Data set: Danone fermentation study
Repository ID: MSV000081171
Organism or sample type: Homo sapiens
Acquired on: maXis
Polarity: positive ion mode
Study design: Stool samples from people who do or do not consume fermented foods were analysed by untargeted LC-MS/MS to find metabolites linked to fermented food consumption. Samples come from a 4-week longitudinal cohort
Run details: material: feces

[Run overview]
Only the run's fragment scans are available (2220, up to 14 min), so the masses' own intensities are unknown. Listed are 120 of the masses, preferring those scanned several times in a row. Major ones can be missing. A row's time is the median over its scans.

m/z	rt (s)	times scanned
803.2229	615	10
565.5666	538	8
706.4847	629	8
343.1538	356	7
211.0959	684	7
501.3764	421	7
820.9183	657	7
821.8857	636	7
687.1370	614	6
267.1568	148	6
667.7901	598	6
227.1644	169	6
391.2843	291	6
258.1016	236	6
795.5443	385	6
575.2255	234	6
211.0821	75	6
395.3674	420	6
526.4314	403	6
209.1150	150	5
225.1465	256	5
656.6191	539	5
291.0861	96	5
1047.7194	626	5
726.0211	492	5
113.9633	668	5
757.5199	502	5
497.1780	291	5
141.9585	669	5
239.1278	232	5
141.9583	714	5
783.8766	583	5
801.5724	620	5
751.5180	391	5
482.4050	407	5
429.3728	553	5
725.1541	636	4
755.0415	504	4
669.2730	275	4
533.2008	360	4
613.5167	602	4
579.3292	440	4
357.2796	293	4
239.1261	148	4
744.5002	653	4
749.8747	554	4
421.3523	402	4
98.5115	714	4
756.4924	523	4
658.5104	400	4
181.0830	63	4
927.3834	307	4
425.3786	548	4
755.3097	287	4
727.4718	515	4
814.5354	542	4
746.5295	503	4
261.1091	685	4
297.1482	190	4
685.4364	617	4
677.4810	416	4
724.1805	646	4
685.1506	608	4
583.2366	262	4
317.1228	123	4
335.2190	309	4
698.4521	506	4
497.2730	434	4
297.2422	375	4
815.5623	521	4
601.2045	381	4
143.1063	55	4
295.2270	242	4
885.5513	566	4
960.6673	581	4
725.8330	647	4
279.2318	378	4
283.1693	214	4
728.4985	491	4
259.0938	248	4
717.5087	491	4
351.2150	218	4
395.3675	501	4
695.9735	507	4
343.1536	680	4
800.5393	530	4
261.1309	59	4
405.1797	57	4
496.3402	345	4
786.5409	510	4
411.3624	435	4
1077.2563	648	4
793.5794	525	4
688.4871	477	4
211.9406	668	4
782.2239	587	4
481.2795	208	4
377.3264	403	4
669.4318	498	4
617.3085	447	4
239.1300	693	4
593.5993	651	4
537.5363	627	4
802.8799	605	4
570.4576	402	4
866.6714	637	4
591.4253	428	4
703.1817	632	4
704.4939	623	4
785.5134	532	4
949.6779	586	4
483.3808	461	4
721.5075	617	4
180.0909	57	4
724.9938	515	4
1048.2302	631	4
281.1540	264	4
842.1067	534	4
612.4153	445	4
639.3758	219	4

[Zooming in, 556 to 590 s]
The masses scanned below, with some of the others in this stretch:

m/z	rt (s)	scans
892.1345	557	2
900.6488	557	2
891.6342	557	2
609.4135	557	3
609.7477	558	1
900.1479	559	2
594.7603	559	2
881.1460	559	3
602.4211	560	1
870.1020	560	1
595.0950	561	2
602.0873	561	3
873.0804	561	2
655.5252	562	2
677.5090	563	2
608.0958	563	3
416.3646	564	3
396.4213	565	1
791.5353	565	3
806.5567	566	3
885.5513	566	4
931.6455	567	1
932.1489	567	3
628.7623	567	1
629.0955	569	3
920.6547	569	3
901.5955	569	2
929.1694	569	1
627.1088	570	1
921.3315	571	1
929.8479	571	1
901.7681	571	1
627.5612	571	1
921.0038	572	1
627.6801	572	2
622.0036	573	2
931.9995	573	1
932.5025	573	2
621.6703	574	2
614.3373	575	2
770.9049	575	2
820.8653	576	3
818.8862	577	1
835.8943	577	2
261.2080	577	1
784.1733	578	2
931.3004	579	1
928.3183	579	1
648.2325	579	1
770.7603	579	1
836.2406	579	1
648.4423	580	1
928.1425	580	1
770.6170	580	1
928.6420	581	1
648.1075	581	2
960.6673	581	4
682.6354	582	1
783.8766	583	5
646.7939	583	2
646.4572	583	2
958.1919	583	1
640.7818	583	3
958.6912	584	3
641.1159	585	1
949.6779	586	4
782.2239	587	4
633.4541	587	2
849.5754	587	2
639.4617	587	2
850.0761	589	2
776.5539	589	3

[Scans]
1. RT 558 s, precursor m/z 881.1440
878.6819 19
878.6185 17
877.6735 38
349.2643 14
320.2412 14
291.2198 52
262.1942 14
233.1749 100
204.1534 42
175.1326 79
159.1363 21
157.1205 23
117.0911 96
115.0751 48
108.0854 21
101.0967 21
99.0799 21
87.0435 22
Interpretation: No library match. Formula: undetermined. Low-mass fragments fit 117.0911 C6H13O2+, 101.0967 C6H13O+, 87.0435 C4H7O2+.

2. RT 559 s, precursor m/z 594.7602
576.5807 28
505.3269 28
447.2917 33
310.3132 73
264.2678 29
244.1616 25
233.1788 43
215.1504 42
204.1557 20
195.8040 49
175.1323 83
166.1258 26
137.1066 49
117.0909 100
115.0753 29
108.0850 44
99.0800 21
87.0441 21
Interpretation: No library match. Formula: undetermined. Low-mass fragments fit 137.1066 C8H13N2+, 115.0753 C6H11O2+, 87.0441 C4H7O2+.

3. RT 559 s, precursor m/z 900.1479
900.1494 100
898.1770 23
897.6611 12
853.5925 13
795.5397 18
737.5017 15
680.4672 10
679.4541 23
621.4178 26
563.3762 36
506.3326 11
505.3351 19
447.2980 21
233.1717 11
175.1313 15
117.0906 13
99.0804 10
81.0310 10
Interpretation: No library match. Formula: undetermined. Low-mass fragments fit 99.0804 C6H11O+.

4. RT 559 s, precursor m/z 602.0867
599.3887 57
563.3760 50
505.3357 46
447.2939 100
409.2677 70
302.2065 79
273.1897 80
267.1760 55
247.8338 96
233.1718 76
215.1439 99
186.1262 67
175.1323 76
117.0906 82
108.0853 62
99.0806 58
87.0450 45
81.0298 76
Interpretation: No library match. Formula: undetermined. Low-mass fragments fit 99.0806 C6H11O+.

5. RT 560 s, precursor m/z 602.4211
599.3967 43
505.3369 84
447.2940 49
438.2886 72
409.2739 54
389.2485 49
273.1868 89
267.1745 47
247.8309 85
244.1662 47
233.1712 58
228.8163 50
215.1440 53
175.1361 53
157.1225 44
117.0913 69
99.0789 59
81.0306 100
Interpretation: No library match. Formula: undetermined. Low-mass fragments fit 157.1225 C9H17O2+, 117.0913 C6H13O2+.

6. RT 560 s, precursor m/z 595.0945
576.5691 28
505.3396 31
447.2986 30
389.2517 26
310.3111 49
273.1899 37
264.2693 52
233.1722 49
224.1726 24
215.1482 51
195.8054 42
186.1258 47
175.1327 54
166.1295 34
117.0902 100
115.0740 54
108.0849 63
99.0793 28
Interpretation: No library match. Formula: undetermined.

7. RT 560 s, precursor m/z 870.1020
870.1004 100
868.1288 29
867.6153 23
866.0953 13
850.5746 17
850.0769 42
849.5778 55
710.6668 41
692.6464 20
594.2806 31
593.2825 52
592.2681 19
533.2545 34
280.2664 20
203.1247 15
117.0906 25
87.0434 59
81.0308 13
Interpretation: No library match. Formula: undetermined. Low-mass fragments fit 87.0434 C4H7O2+.

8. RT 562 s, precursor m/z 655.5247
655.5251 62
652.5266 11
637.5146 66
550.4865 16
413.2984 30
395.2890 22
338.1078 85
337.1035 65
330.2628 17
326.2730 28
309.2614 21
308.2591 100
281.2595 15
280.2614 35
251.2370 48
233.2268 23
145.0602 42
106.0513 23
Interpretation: C37H71N2O7+; most likely C37H70N2O7 as [M+H]+. No structure assigned. Class: Carboxylic acids and derivatives.
Annotated peaks:
145.0602 C5H9N2O3+
233.2268 C17H29+
251.2370 C17H31O+
281.2595 C17H33N2O+
308.2591 C19H34NO2+
326.2730 C22H34N2+•
330.2628 C18H36NO4+
395.2890 C22H39N2O4+
413.2984 C22H41N2O5+
637.5146 C37H69N2O6+
655.5251 C37H71N2O7+ precursor

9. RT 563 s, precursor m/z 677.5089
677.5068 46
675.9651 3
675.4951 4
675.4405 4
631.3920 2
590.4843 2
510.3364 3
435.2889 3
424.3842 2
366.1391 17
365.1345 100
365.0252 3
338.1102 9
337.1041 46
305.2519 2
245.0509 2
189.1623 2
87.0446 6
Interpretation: Appears at about the same time as scan 8, and together they fit one molecule, C37H70N2O7, as [M+H]+ there and [M+Na]+ here. The ion is then C37H70N2NaO7+.

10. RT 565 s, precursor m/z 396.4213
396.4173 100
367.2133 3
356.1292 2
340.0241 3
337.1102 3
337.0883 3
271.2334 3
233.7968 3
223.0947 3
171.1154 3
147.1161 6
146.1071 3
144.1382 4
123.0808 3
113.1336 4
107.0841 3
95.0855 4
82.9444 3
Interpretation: Tentative composition C26H54NO+. A better scan would help confirm this.

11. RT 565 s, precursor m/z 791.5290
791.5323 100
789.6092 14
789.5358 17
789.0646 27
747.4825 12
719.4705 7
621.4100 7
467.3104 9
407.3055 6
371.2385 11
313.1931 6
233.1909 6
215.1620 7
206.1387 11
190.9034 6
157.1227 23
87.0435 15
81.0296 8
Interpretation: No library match. Formula: undetermined. Low-mass fragments fit 157.1227 C9H17O2+, 87.0435 C4H7O2+.

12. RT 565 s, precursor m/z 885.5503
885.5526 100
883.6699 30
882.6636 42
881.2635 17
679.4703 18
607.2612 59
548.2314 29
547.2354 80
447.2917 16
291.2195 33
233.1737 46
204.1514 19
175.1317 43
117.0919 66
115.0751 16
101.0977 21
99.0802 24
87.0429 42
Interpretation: C55H73N4O6+; most likely C55H72N4O6 as [M+H]+. No structure assigned. Class: Tetrapyrroles and derivatives.
Structure candidates for C55H72N4O6 [M+H]+, most likely first:
C=CC1=C(C)C2=NC1=CC1=NC(=C(CC)C1=CO)C=c1[nH]c3c(c1C)C(=O)C(C(=O)OC)C=3C1=NC(=C2)C(C)C1CCC(=O)OCC=C(C)CCCC(C)CCCC(C)CCCC(C)C (0.16)
C=CC1=C(C)C2=NC1=CC1=NC(=CC3=NC4=C(C5=NC(=C2)C(C)C5CCC(=O)OCC=C(C)CCCC(C)CCCC(C)CCCC(C)C)C(O)(C(=O)OC)C(=O)C4=C3C)C(CC)=C1C (0.07)
C=CC1=C2C=C3N=C(C=c4[nH]c5c(c4C)C(=O)C(C(=O)OC)C=5C4=NC(=CC(=N2)C1=CO)C(C)C4CCC(=O)OCC=C(C)CCCC(C)CCCC(C)CCCC(C)C)C(CC)=C3C (0.03)
not listed (0.74)
Annotated peaks:
99.0802 C6H11O+
115.0751 C6H11O2+
204.1514 C14H20O+•
233.1737 C12H25O4+
291.2195 C18H29NO2+•
447.2917 C33H37N+•
547.2354 C33H31N4O4+
548.2314 C34H32N2O5+•
885.5526 C55H73N4O6+ precursor

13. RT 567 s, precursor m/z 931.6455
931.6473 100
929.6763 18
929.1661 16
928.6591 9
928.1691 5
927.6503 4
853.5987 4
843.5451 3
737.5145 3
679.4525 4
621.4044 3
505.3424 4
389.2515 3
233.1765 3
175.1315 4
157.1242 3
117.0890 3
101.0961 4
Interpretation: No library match. Formula: undetermined. Precursor loses C6H6 to 853.5987. Low-mass fragments fit 101.0961 C6H13O+.

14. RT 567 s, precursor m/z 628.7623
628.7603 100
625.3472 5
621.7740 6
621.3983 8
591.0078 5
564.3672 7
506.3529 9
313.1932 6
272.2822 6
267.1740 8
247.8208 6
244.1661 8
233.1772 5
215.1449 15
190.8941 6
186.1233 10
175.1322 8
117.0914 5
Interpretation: Likely inorganic or metal-containing ion. A better scan would help confirm this.

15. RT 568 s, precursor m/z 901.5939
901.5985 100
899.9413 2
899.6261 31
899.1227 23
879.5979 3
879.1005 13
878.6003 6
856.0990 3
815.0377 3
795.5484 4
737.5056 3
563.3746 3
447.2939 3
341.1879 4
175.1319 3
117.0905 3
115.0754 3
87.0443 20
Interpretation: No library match. Formula: undetermined. Low-mass fragments fit 115.0754 C6H11O2+, 87.0443 C4H7O2+.

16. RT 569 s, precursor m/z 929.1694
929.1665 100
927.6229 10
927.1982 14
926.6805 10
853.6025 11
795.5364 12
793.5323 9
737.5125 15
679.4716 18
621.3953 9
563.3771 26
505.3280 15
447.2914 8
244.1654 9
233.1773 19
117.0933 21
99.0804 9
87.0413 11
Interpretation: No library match. Formula: undetermined. Low-mass fragments fit 99.0804 C6H11O+.

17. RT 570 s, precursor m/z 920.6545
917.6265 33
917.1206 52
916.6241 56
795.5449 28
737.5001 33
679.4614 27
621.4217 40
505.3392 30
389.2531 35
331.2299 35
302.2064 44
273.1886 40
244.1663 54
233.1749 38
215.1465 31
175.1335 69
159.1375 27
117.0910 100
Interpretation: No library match. Formula: undetermined. Low-mass fragments fit 117.0910 C6H13O2+.

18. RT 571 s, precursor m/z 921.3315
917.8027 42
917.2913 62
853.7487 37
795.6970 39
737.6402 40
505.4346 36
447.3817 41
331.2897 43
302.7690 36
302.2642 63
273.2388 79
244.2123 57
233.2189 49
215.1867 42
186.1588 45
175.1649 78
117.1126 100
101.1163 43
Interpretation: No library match. Formula: undetermined. Low-mass fragments fit 117.1126 C4H13N4+.

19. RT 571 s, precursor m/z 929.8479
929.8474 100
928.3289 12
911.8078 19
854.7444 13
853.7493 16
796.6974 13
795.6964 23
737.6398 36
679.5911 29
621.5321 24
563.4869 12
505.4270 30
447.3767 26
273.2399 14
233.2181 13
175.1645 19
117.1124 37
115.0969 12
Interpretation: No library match. Formula: undetermined. Low-mass fragments fit 117.1124 C4H13N4+, 115.0969 C4H11N4+.

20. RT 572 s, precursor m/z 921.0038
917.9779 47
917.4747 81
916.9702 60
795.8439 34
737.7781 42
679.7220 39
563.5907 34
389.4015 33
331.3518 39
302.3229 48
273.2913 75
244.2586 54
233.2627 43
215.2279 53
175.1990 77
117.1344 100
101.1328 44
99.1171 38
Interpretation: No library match. Formula: undetermined. Low-mass fragments fit 101.1328 C7H17+, 99.1171 C7H15+.

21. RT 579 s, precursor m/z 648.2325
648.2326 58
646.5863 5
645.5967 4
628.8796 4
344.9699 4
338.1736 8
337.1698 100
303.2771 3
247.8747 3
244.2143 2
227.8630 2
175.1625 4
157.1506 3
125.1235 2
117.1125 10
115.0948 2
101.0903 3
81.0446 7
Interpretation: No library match. Formula: undetermined. Low-mass fragments fit 117.1125 C4H13N4+, 81.0446 C4H5N2+.

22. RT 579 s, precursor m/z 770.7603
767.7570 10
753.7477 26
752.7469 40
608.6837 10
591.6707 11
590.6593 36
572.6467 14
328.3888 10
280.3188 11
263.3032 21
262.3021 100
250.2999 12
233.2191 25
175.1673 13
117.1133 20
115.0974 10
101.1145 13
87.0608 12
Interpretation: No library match. Formula: undetermined. Precursor loses H2O to 752.7469. Low-mass fragments fit 117.1133 C4H13N4+, 115.0974 C4H11N4+.

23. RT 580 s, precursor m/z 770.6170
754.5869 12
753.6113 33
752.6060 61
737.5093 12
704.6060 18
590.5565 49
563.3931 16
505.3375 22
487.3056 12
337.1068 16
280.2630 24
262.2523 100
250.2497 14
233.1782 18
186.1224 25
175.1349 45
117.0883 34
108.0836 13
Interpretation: C44H84NO9+; most likely C44H83NO9 as [M+H]+. No structure assigned. A better scan would help confirm this.
Annotated peaks:
175.1349 C12H17N+•
233.1782 C15H23NO+•
262.2523 C18H32N+
280.2630 C18H34NO+
505.3375 C26H49O9+
704.6060 C40H82NO8+
752.6060 C44H82NO8+
753.6113 C44H83NO8+•

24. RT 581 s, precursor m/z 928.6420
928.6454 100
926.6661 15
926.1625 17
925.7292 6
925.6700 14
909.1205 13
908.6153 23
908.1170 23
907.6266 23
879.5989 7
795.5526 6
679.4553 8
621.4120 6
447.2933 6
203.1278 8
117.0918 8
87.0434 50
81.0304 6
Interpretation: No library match. Formula: undetermined. Low-mass fragments fit 87.0434 C4H7O2+.

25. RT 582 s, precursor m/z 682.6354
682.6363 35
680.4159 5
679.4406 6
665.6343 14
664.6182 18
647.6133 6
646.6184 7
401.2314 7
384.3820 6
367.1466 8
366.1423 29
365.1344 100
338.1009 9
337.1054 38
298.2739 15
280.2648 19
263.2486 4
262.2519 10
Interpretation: The ion is C42H84NO5+.

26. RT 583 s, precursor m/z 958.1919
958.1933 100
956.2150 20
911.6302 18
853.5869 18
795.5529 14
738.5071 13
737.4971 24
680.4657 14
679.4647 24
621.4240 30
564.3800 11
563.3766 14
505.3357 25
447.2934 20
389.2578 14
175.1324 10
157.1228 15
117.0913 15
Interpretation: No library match. Formula: undetermined. Low-mass fragments fit 157.1228 C9H17O2+, 117.0913 C6H13O2+.

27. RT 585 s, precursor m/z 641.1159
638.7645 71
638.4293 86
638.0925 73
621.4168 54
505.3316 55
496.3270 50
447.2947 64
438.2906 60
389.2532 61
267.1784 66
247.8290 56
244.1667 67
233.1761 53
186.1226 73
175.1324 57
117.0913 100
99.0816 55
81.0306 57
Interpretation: Tentative composition C30H25O16+. A better scan would help confirm this. Some main peaks are unassigned, so the spectrum may be mixed.

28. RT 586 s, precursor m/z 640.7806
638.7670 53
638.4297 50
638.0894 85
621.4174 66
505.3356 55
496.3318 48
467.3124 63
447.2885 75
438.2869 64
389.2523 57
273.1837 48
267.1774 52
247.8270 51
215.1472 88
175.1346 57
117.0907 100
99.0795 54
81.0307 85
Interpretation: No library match. Formula: undetermined.

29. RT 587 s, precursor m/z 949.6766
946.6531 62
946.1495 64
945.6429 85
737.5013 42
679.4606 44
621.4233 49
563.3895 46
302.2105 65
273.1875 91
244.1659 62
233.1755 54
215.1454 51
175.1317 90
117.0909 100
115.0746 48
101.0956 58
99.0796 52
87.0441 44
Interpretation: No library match. Formula: undetermined. Low-mass fragments fit 87.0441 C4H7O2+.

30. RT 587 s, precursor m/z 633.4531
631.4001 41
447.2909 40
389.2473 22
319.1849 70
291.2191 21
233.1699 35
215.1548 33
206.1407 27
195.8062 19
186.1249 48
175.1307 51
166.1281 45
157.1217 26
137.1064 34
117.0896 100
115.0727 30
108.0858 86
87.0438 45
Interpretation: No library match. Formula: undetermined. Low-mass fragments fit 137.1064 C8H13N2+, 87.0438 C4H7O2+.

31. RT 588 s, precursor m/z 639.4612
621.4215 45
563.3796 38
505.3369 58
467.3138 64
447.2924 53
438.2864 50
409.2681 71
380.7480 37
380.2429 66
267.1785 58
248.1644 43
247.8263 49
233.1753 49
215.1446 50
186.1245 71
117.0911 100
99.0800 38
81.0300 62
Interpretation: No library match. Formula: undetermined. Low-mass fragments fit 117.0911 C6H13O2+.

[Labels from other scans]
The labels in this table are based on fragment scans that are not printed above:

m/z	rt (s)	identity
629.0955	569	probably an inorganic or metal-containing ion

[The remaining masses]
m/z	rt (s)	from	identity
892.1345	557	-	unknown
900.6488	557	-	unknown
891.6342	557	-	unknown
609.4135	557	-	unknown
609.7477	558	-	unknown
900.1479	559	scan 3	unknown
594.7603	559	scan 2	unknown
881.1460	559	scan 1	unknown
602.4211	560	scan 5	unknown
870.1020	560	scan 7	unknown
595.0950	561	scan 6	unknown
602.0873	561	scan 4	unknown
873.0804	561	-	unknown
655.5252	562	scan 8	probably C37H70N2O7 [M+H]+
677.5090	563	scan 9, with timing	probably [M+Na]+ of the molecule that gives 655.5252 (C37H70N2O7)
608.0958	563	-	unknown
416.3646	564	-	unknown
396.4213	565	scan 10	tentatively C26H54NO+
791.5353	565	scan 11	unknown
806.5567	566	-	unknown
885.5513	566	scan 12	probably C55H72N4O6 [M+H]+
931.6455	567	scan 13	unknown
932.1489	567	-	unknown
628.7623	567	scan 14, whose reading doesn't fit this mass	unknown
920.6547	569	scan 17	unknown
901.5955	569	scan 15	unknown
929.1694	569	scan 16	unknown
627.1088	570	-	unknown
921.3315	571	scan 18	unknown
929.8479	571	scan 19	unknown
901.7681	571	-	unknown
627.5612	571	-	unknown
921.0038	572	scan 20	unknown
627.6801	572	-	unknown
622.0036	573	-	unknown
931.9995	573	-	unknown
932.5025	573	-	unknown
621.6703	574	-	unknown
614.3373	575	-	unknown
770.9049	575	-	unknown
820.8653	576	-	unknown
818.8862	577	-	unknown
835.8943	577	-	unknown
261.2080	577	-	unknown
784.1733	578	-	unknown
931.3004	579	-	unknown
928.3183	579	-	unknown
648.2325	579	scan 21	unknown
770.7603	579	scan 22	unknown
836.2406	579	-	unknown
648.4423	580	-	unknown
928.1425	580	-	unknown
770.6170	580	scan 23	probably C44H83NO9 [M+H]+
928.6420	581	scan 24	unknown
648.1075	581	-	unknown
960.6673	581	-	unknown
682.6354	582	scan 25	probably C42H84NO5+
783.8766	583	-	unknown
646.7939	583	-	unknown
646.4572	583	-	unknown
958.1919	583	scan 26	unknown
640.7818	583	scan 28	unknown
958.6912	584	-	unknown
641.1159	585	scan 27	tentatively C30H25O16+ (the spectrum may be mixed)
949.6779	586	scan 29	unknown
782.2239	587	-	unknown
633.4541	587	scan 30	unknown
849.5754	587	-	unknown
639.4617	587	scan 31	unknown
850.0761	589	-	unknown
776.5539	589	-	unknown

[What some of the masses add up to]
- At 562 s, 2 masses probably come from one molecule, C37H70N2O7: 655.5252 [M+H]+ and 677.5090 [M+Na]+.